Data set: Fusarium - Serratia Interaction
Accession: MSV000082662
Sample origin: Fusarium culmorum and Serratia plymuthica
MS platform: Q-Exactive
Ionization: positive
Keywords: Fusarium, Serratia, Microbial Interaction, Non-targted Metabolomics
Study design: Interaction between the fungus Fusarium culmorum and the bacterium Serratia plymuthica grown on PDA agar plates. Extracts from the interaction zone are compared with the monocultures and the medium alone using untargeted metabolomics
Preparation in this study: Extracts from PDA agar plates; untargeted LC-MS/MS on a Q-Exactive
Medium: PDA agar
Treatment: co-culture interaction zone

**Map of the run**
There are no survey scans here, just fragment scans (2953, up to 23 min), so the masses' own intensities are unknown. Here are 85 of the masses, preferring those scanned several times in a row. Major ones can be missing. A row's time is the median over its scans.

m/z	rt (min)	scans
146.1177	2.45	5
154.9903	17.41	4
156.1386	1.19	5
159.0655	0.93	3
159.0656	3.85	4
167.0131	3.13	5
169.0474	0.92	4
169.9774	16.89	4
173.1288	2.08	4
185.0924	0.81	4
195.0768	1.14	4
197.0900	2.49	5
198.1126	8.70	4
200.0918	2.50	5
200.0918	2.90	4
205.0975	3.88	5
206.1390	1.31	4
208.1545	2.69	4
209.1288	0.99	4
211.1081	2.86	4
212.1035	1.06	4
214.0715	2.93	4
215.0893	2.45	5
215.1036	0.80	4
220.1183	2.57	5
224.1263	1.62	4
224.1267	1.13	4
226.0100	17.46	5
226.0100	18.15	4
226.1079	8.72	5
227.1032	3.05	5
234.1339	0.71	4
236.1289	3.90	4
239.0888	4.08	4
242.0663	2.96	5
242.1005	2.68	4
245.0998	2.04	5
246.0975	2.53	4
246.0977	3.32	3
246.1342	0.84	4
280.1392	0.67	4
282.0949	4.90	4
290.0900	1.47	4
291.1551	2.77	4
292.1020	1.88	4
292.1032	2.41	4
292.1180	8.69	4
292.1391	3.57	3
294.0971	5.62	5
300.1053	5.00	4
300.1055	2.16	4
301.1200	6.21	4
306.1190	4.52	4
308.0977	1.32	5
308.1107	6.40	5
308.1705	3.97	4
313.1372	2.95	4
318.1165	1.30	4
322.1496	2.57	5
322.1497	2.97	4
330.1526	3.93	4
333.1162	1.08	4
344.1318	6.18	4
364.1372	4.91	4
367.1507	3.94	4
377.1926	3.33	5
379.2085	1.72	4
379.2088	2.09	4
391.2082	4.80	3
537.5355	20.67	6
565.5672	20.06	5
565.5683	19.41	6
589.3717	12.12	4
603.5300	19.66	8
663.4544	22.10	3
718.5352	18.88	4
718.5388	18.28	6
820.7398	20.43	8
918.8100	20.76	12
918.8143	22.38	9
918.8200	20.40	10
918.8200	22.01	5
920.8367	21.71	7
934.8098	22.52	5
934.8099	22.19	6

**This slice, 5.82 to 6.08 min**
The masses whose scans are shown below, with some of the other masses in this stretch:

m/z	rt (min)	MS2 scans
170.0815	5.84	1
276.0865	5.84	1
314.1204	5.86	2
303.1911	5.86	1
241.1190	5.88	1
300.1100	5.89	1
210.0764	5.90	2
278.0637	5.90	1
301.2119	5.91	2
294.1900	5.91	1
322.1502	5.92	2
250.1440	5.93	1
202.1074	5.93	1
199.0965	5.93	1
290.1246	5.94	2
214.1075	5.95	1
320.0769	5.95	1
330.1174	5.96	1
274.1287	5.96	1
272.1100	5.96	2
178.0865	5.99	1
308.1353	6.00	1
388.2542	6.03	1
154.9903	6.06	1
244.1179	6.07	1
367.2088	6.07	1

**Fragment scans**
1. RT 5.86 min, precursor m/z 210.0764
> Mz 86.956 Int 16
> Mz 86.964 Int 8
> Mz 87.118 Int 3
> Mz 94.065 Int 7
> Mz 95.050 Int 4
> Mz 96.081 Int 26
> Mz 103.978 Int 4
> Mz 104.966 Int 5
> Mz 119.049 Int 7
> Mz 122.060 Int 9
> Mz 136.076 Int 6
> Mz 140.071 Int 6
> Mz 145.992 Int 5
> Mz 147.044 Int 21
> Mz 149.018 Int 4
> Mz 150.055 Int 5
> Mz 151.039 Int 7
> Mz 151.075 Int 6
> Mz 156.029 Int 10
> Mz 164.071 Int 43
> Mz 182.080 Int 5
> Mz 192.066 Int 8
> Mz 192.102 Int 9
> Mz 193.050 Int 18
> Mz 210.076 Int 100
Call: The ion is C10H12NO4+.
Peak assignments:
94.065 C6H8N+
95.050 C6H7O+
96.081 C6H10N+
119.049 C8H7O+ (loss of C2H5NO3)
122.060 C7H8NO+ (loss of C3H4O3)
136.076 C8H10NO+ (loss of C2H2O3)
140.071 C7H10NO2+ (loss of C3H2O2)
147.044 C9H7O2+ (loss of CH5NO2)
150.055 C8H8NO2+ (loss of C2H4O2)
151.039 C8H7O3+ (loss of C2H5NO)
151.075 C9H11O2+ (loss of CHNO2)
156.029 C6H6NO4+ (loss of C4H6)
164.071 C9H10NO2+ (loss of CH2O2)
192.066 C10H10NO3+ (loss of H2O)
193.050 C10H9O4+ (loss of NH3)
210.076 C10H12NO4+ precursor

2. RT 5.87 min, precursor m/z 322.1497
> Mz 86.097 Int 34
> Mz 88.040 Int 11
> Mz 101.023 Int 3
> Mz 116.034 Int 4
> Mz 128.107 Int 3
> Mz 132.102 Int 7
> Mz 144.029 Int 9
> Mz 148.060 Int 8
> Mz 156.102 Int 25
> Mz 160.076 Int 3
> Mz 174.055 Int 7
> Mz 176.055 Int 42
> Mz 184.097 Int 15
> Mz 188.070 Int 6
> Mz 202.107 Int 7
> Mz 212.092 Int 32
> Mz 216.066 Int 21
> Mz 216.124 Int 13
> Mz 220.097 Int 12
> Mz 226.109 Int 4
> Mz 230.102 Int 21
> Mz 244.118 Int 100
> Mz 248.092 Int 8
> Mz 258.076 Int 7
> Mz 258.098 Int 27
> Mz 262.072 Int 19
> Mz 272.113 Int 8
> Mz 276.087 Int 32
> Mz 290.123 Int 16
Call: Likely formula C13H23NO8 ([M+H]+, ion C13H24NO8+). Likely class: Carboxylic acids and derivatives.
Peak assignments:
86.097 C5H12N+
88.040 C3H6NO2+
132.102 C6H14NO2+
144.029 C5H6NO4+
148.060 C5H10NO4+
156.102 C8H14NO2+
174.055 C10H8NO2+
176.055 C6H10NO5+
184.097 C9H14NO3+
188.070 C11H10NO2+
202.107 C9H16NO4+
212.092 C10H14NO4+
216.124 C10H18NO4+
220.097 C12H14NO3+
230.102 C10H16NO5+ (loss of C3H8O3)
244.118 C11H18NO5+ (loss of C2H6O3)
258.098 C11H16NO6+
272.113 C12H18NO6+
290.123 C12H20NO7+ (loss of CH4O)

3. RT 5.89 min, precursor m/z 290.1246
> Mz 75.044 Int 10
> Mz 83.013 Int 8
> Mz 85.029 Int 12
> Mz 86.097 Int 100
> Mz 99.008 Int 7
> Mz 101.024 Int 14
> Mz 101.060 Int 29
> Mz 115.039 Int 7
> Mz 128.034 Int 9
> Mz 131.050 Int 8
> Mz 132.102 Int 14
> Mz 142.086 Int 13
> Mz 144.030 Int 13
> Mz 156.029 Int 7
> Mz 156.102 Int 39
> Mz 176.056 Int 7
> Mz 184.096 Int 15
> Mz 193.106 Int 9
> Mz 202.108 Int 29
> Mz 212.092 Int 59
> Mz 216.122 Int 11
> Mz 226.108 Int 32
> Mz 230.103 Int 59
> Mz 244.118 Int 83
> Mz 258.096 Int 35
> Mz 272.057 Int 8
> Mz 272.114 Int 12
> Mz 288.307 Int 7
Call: Likely formula C12H19NO7 ([M+H]+, ion C12H20NO7+).
Peak assignments:
75.044 C3H7O2+
83.013 C4H3O2+
85.029 C4H5O2+
86.097 C5H12N+
99.008 C4H3O3+
101.024 C4H5O3+
101.060 C5H9O2+
115.039 C5H7O3+
128.034 C5H6NO3+
131.050 C9H7O+
132.102 C6H14NO2+
142.086 C7H12NO2+
144.030 C5H6NO4+
156.029 C6H6NO4+
156.102 C8H14NO2+
176.056 C6H10NO5+
184.096 C9H14NO3+
202.108 C9H16NO4+ (loss of C3H4O3)
212.092 C10H14NO4+ (loss of C2H6O3)
216.122 C10H18NO4+ (loss of C2H2O3)
226.108 C11H16NO4+ (loss of CH2O2 + H2O)
230.103 C10H16NO5+ (loss of C2H4O2)
244.118 C11H18NO5+ (loss of CH2O2)
258.096 C11H16NO6+ (loss of CH4O)
272.114 C12H18NO6+ (loss of H2O)

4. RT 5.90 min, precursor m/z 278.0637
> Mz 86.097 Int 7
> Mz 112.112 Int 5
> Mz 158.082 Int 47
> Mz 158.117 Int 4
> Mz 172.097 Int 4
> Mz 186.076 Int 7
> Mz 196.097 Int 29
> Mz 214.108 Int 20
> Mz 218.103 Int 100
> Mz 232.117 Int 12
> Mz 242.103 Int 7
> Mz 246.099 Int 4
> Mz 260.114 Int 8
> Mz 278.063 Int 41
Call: The ion is C11H13NNaO6+. Another ion of the same compound would help confirm this. Much of the strong signal is not assigned to this ion.

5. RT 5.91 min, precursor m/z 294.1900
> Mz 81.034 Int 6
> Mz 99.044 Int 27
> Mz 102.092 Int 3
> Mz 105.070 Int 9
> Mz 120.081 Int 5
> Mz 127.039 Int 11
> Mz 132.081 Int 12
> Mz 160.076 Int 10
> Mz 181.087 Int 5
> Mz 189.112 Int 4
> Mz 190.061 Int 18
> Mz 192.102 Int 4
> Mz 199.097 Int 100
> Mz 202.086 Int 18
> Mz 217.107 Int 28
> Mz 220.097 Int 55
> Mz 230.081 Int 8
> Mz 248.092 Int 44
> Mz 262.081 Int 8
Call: By mass alone: 132.081 C9H10N+, 120.081 C8H10N+, 105.070 C8H9+, 81.034 C5H5O+.

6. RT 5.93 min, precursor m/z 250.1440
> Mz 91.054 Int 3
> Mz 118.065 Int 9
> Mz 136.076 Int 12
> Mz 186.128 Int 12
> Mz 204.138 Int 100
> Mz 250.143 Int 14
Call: The ion is C14H20NO3+. Likely class: Organooxygen compounds.
Peak assignments:
118.065 C8H8N+
136.076 C8H10NO+
186.128 C13H16N+ (loss of CH2O2 + H2O)
204.138 C13H18NO+ (loss of CH2O2)
250.143 C14H20NO3+ precursor

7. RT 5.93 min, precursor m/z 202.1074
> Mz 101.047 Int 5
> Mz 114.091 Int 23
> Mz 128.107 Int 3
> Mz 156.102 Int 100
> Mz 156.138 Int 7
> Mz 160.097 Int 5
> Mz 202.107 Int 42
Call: The ion is C9H16NO4+. Likely class: Carboxylic acids and derivatives.
Peak assignments:
114.091 C6H12NO+ (loss of C3H4O3)
156.102 C8H14NO2+ (loss of CH2O2)
160.097 C7H14NO3+ (loss of C2H2O)
202.107 C9H16NO4+ precursor

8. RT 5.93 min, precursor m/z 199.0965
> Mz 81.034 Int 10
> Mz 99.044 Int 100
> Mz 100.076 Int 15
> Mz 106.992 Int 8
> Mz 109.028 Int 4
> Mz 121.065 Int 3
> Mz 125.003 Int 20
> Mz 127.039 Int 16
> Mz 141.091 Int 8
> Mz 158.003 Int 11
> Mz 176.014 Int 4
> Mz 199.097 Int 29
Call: The ion is C10H15O4+.
Peak assignments:
81.034 C5H5O+
99.044 C5H7O2+
127.039 C6H7O3+ (loss of C4H8O)
141.091 C8H13O2+ (loss of C2H2O2)
199.097 C10H15O4+ precursor

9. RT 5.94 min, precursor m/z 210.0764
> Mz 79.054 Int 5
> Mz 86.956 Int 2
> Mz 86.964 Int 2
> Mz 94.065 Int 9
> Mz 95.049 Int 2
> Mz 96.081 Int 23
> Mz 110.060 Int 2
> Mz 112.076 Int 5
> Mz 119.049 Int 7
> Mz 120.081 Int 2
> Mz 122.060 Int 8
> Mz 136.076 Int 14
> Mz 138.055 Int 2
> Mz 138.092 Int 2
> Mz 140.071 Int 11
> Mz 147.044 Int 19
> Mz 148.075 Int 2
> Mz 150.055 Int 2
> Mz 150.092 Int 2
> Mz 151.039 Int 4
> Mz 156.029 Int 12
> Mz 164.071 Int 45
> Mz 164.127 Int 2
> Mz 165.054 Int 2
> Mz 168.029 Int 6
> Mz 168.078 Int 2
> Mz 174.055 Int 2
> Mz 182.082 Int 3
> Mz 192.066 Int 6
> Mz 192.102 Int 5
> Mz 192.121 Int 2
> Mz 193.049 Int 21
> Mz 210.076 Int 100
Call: The ion is C10H12NO4+.
Peak assignments:
79.054 C6H7+
94.065 C6H8N+
96.081 C6H10N+
112.076 C6H10NO+ (loss of C4H2O3)
119.049 C8H7O+ (loss of C2H5NO3)
120.081 C8H10N+ (loss of C2H2O4)
122.060 C7H8NO+ (loss of C3H4O3)
136.076 C8H10NO+ (loss of C2H2O3)
138.055 C7H8NO2+ (loss of C3H4O2)
138.092 C8H12NO+ (loss of C2O3)
140.071 C7H10NO2+ (loss of C3H2O2)
147.044 C9H7O2+ (loss of CH5NO2)
150.055 C8H8NO2+ (loss of C2H4O2)
151.039 C8H7O3+ (loss of C2H5NO)
156.029 C6H6NO4+ (loss of C4H6)
164.071 C9H10NO2+ (loss of CH2O2)
165.054 C9H9O3+ (loss of CH3NO)
168.029 C7H6NO4+ (loss of C3H6)
174.055 C10H8NO2+ (loss of 2 H2O)
182.082 C9H12NO3+ (loss of CO)
192.066 C10H10NO3+ (loss of H2O)
193.049 C10H9O4+ (loss of NH3)
210.076 C10H12NO4+ precursor

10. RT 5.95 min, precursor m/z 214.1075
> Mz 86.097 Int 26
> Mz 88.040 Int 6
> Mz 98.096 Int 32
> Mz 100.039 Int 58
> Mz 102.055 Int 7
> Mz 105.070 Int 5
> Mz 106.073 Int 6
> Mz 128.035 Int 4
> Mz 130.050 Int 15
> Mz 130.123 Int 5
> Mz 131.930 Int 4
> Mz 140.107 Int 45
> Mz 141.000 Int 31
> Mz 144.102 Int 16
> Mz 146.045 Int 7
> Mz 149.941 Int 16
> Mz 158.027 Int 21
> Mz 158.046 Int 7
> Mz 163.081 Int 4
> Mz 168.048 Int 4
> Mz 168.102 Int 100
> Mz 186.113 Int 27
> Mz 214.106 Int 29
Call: The ion is C10H16NO4+.
Peak assignments:
86.097 C5H12N+
88.040 C3H6NO2+
98.096 C6H12N+
100.039 C4H6NO2+
102.055 C4H8NO2+
105.070 C8H9+
128.035 C5H6NO3+ (loss of C5H10O)
130.050 C5H8NO3+ (loss of C5H8O)
130.123 C7H16NO+ (loss of C3O3)
140.107 C8H14NO+ (loss of C2H2O3)
144.102 C7H14NO2+ (loss of C3H2O2)
146.045 C5H8NO4+ (loss of C5H8)
158.046 C6H8NO4+ (loss of C4H8)
168.102 C9H14NO2+ (loss of CH2O2)
186.113 C9H16NO3+ (loss of CO)
214.106 C10H16NO4+ precursor

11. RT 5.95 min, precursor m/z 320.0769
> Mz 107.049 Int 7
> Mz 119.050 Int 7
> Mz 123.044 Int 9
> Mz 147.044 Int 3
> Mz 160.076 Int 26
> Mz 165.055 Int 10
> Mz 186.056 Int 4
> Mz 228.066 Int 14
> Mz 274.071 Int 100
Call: Likely formula C15H13NO7 ([M+H]+, ion C15H14NO7+).
Peak assignments:
107.049 C7H7O+
119.050 C8H7O+
123.044 C7H7O2+
160.076 C10H10NO+
165.055 C9H9O3+
228.066 C13H10NO3+ (loss of C2H4O4)
274.071 C14H12NO5+ (loss of CH2O2)

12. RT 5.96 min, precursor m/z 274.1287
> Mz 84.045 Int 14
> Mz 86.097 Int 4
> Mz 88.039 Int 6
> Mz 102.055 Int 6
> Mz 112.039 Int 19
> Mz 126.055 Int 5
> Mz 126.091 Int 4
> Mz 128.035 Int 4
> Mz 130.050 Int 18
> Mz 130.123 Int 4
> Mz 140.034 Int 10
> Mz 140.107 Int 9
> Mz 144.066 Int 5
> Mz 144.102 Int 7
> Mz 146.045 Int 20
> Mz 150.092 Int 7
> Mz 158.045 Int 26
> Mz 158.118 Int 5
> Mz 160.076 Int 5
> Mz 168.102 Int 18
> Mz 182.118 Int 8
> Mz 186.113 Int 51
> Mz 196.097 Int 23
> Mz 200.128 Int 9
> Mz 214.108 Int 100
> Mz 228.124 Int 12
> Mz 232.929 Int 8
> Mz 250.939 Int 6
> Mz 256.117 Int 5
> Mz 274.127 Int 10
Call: Likely formula C12H19NO6 ([M+H]+, ion C12H20NO6+).
Peak assignments:
84.045 C4H6NO+
86.097 C5H12N+
88.039 C3H6NO2+
102.055 C4H8NO2+
112.039 C5H6NO2+
126.055 C6H8NO2+
126.091 C7H12NO+
128.035 C5H6NO3+
130.050 C5H8NO3+
140.034 C6H6NO3+
140.107 C8H14NO+
144.066 C6H10NO3+
144.102 C7H14NO2+
146.045 C5H8NO4+
150.092 C9H12NO+
158.045 C6H8NO4+
158.118 C8H16NO2+
160.076 C10H10NO+
168.102 C9H14NO2+
182.118 C10H16NO2+ (loss of C2H4O4)
186.113 C9H16NO3+ (loss of C3H4O3)
196.097 C10H14NO3+ (loss of C2H6O3)
200.128 C10H18NO3+ (loss of C2H2O3)
214.108 C10H16NO4+ (loss of C2H4O2)
228.124 C11H18NO4+ (loss of CH2O2)
256.117 C12H18NO5+ (loss of H2O)
274.127 C12H20NO6+ precursor

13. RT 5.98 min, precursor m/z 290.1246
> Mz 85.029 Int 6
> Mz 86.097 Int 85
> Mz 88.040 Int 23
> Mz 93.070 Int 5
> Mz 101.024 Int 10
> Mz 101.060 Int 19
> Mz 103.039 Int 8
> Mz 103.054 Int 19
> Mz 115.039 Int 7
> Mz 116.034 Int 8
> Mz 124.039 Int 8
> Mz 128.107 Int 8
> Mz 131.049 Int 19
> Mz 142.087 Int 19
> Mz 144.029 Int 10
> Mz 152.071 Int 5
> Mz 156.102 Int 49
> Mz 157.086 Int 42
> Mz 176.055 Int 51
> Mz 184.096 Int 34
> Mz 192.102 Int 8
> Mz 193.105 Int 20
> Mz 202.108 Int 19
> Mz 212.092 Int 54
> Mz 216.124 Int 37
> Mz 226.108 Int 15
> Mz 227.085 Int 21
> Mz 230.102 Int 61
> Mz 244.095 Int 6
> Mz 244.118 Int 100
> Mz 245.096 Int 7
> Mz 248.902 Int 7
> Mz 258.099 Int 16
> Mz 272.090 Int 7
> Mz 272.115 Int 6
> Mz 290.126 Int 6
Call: Likely formula C12H19NO7 ([M+H]+, ion C12H20NO7+). Likely class: Carboxylic acids and derivatives.
Peak assignments:
85.029 C4H5O2+
86.097 C5H12N+
88.040 C3H6NO2+
93.070 C7H9+
101.024 C4H5O3+
101.060 C5H9O2+
103.039 C4H7O3+
103.054 C8H7+
115.039 C5H7O3+
116.034 C4H6NO3+
124.039 C6H6NO2+
128.107 C7H14NO+
131.049 C9H7O+
142.087 C7H12NO2+
144.029 C5H6NO4+
152.071 C8H10NO2+
156.102 C8H14NO2+
157.086 C8H13O3+
176.055 C6H10NO5+
184.096 C9H14NO3+
192.102 C11H14NO2+
202.108 C9H16NO4+ (loss of C3H4O3)
212.092 C10H14NO4+ (loss of C2H6O3)
216.124 C10H18NO4+ (loss of C2H2O3)
226.108 C11H16NO4+ (loss of CH2O2 + H2O)
230.102 C10H16NO5+ (loss of C2H4O2)
244.118 C11H18NO5+ (loss of CH2O2)
258.099 C11H16NO6+ (loss of CH4O)
290.126 C12H20NO7+ precursor

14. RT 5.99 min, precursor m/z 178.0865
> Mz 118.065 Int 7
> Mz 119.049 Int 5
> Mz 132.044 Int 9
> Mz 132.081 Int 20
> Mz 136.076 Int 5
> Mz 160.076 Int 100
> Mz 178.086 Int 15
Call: Likely formula C10H11NO2 ([M+H]+, ion C10H12NO2+).
Peak assignments:
118.065 C8H8N+ (loss of C2H4O2)
119.049 C8H7O+ (loss of C2H5NO)
132.044 C8H6NO+ (loss of C2H6O)
132.081 C9H10N+ (loss of CH2O2)
136.076 C8H10NO+ (loss of C2H2O)
160.076 C10H10NO+ (loss of H2O)
178.086 C10H12NO2+ precursor
Chance of each structure for C10H11NO2 [M+H]+:
3-(2-hydroxyethyl)-1,3-dihydroindol-2-one, O=C1Nc2ccccc2C1CCO (0.09)
3-hydroxy-1,3,4,5-tetrahydro-1-benzazepin-2-one, O=C1Nc2ccccc2CCC1O (0.08)
3a-Hydroxyfuroindoline, OC12CCOC1Nc1ccccc12 (0.04)
CC1c2ccccc2NC(=O)C1O (in silico) (0.03)
something else (0.76)

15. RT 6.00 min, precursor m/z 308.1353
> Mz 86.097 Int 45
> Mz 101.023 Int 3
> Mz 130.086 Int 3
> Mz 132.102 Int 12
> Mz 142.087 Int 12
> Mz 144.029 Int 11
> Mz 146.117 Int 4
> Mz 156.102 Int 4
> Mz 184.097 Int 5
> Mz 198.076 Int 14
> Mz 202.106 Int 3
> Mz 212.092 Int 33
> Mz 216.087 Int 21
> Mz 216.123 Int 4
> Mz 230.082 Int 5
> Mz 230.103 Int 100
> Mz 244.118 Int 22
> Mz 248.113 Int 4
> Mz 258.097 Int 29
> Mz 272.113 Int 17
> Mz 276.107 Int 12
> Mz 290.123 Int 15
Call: Best ion formula, uncertain: C12H22NO8+.
Peak assignments:
86.097 C5H12N+
132.102 C6H14NO2+
142.087 C7H12NO2+
144.029 C5H6NO4+
184.097 C9H14NO3+
198.076 C9H12NO4+
212.092 C10H14NO4+
216.087 C9H14NO5+ (loss of C3H8O3)
216.123 C10H18NO4+ (loss of C2H4O4)
230.103 C10H16NO5+ (loss of C2H6O3)
244.118 C11H18NO5+ (loss of CH2O2 + H2O)
258.097 C11H16NO6+
272.113 C12H18NO6+ (loss of 2 H2O)
276.107 C11H18NO7+ (loss of CH4O)
290.123 C12H20NO7+ (loss of H2O)

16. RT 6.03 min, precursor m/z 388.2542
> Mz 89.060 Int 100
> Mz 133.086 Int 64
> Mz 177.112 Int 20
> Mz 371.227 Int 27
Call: Best structure, with high confidence: Octaethylene glycol, OCCOCCOCCOCCOCCOCCOCCOCCO (C16H34O9, [M+NH4]+). Likely class: Organooxygen compounds.
Peak assignments:
89.060 C4H9O2+ (piece *CCOCCO)
133.086 C6H13O3+ (piece *CCOCCOCCO)
177.112 C8H17O4+ (piece *CCOCCOCCOCCO)
371.227 C16H35O9+ (loss of NH3)
Chance of each structure for C16H34O9 [M+NH4]+:
Octaethylene glycol, OCCOCCOCCOCCOCCOCCOCCOCCO (0.91)
something else (0.09)

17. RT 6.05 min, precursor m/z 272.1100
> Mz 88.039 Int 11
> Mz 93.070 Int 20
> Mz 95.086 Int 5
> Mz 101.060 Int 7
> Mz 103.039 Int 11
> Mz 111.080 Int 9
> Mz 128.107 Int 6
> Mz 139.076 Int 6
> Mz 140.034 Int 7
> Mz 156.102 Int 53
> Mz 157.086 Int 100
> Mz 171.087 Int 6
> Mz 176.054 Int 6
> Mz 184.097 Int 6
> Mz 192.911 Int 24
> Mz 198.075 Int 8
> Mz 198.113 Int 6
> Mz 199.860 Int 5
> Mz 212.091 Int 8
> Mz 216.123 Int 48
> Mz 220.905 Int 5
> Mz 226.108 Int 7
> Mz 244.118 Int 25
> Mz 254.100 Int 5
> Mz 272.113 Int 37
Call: By mass alone: 171.087 C6H11N4O2+, 156.102 C8H14NO2+, 103.039 C4H7O3+, 101.060 C5H9O2+, 95.086 C7H11+, 93.070 C7H9+, 88.039 C3H6NO2+. Tentative formulas, best first: C10H19NNaO6+, score 0.18.

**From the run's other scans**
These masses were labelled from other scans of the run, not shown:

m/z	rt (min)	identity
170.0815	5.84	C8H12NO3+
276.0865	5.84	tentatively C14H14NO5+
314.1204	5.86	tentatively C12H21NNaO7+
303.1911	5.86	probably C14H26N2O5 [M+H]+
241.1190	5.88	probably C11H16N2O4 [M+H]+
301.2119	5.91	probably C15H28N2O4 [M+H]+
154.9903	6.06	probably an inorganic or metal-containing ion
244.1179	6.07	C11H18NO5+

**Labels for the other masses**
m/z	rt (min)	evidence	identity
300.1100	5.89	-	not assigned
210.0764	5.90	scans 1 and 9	C10H12NO4+
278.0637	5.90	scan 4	probably C11H13NNaO6+ (the spectrum may be mixed)
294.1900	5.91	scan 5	not assigned
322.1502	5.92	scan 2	probably C13H23NO8 [M+H]+
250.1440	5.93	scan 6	C14H20NO3+
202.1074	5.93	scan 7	C9H16NO4+
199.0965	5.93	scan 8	C10H15O4+
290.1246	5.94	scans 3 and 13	probably C12H19NO7 [M+H]+
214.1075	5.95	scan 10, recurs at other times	C10H16NO4+ (perhaps background, or a peak's tail)
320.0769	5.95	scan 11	probably C15H13NO7 [M+H]+
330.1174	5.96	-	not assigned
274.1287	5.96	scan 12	probably C12H19NO6 [M+H]+
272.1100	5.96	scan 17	not assigned
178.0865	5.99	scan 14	probably C10H11NO2 [M+H]+
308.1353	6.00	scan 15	tentatively C12H22NO8+
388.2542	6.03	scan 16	Octaethylene glycol, C16H34O9 [M+NH4]+, usually a lab contaminant
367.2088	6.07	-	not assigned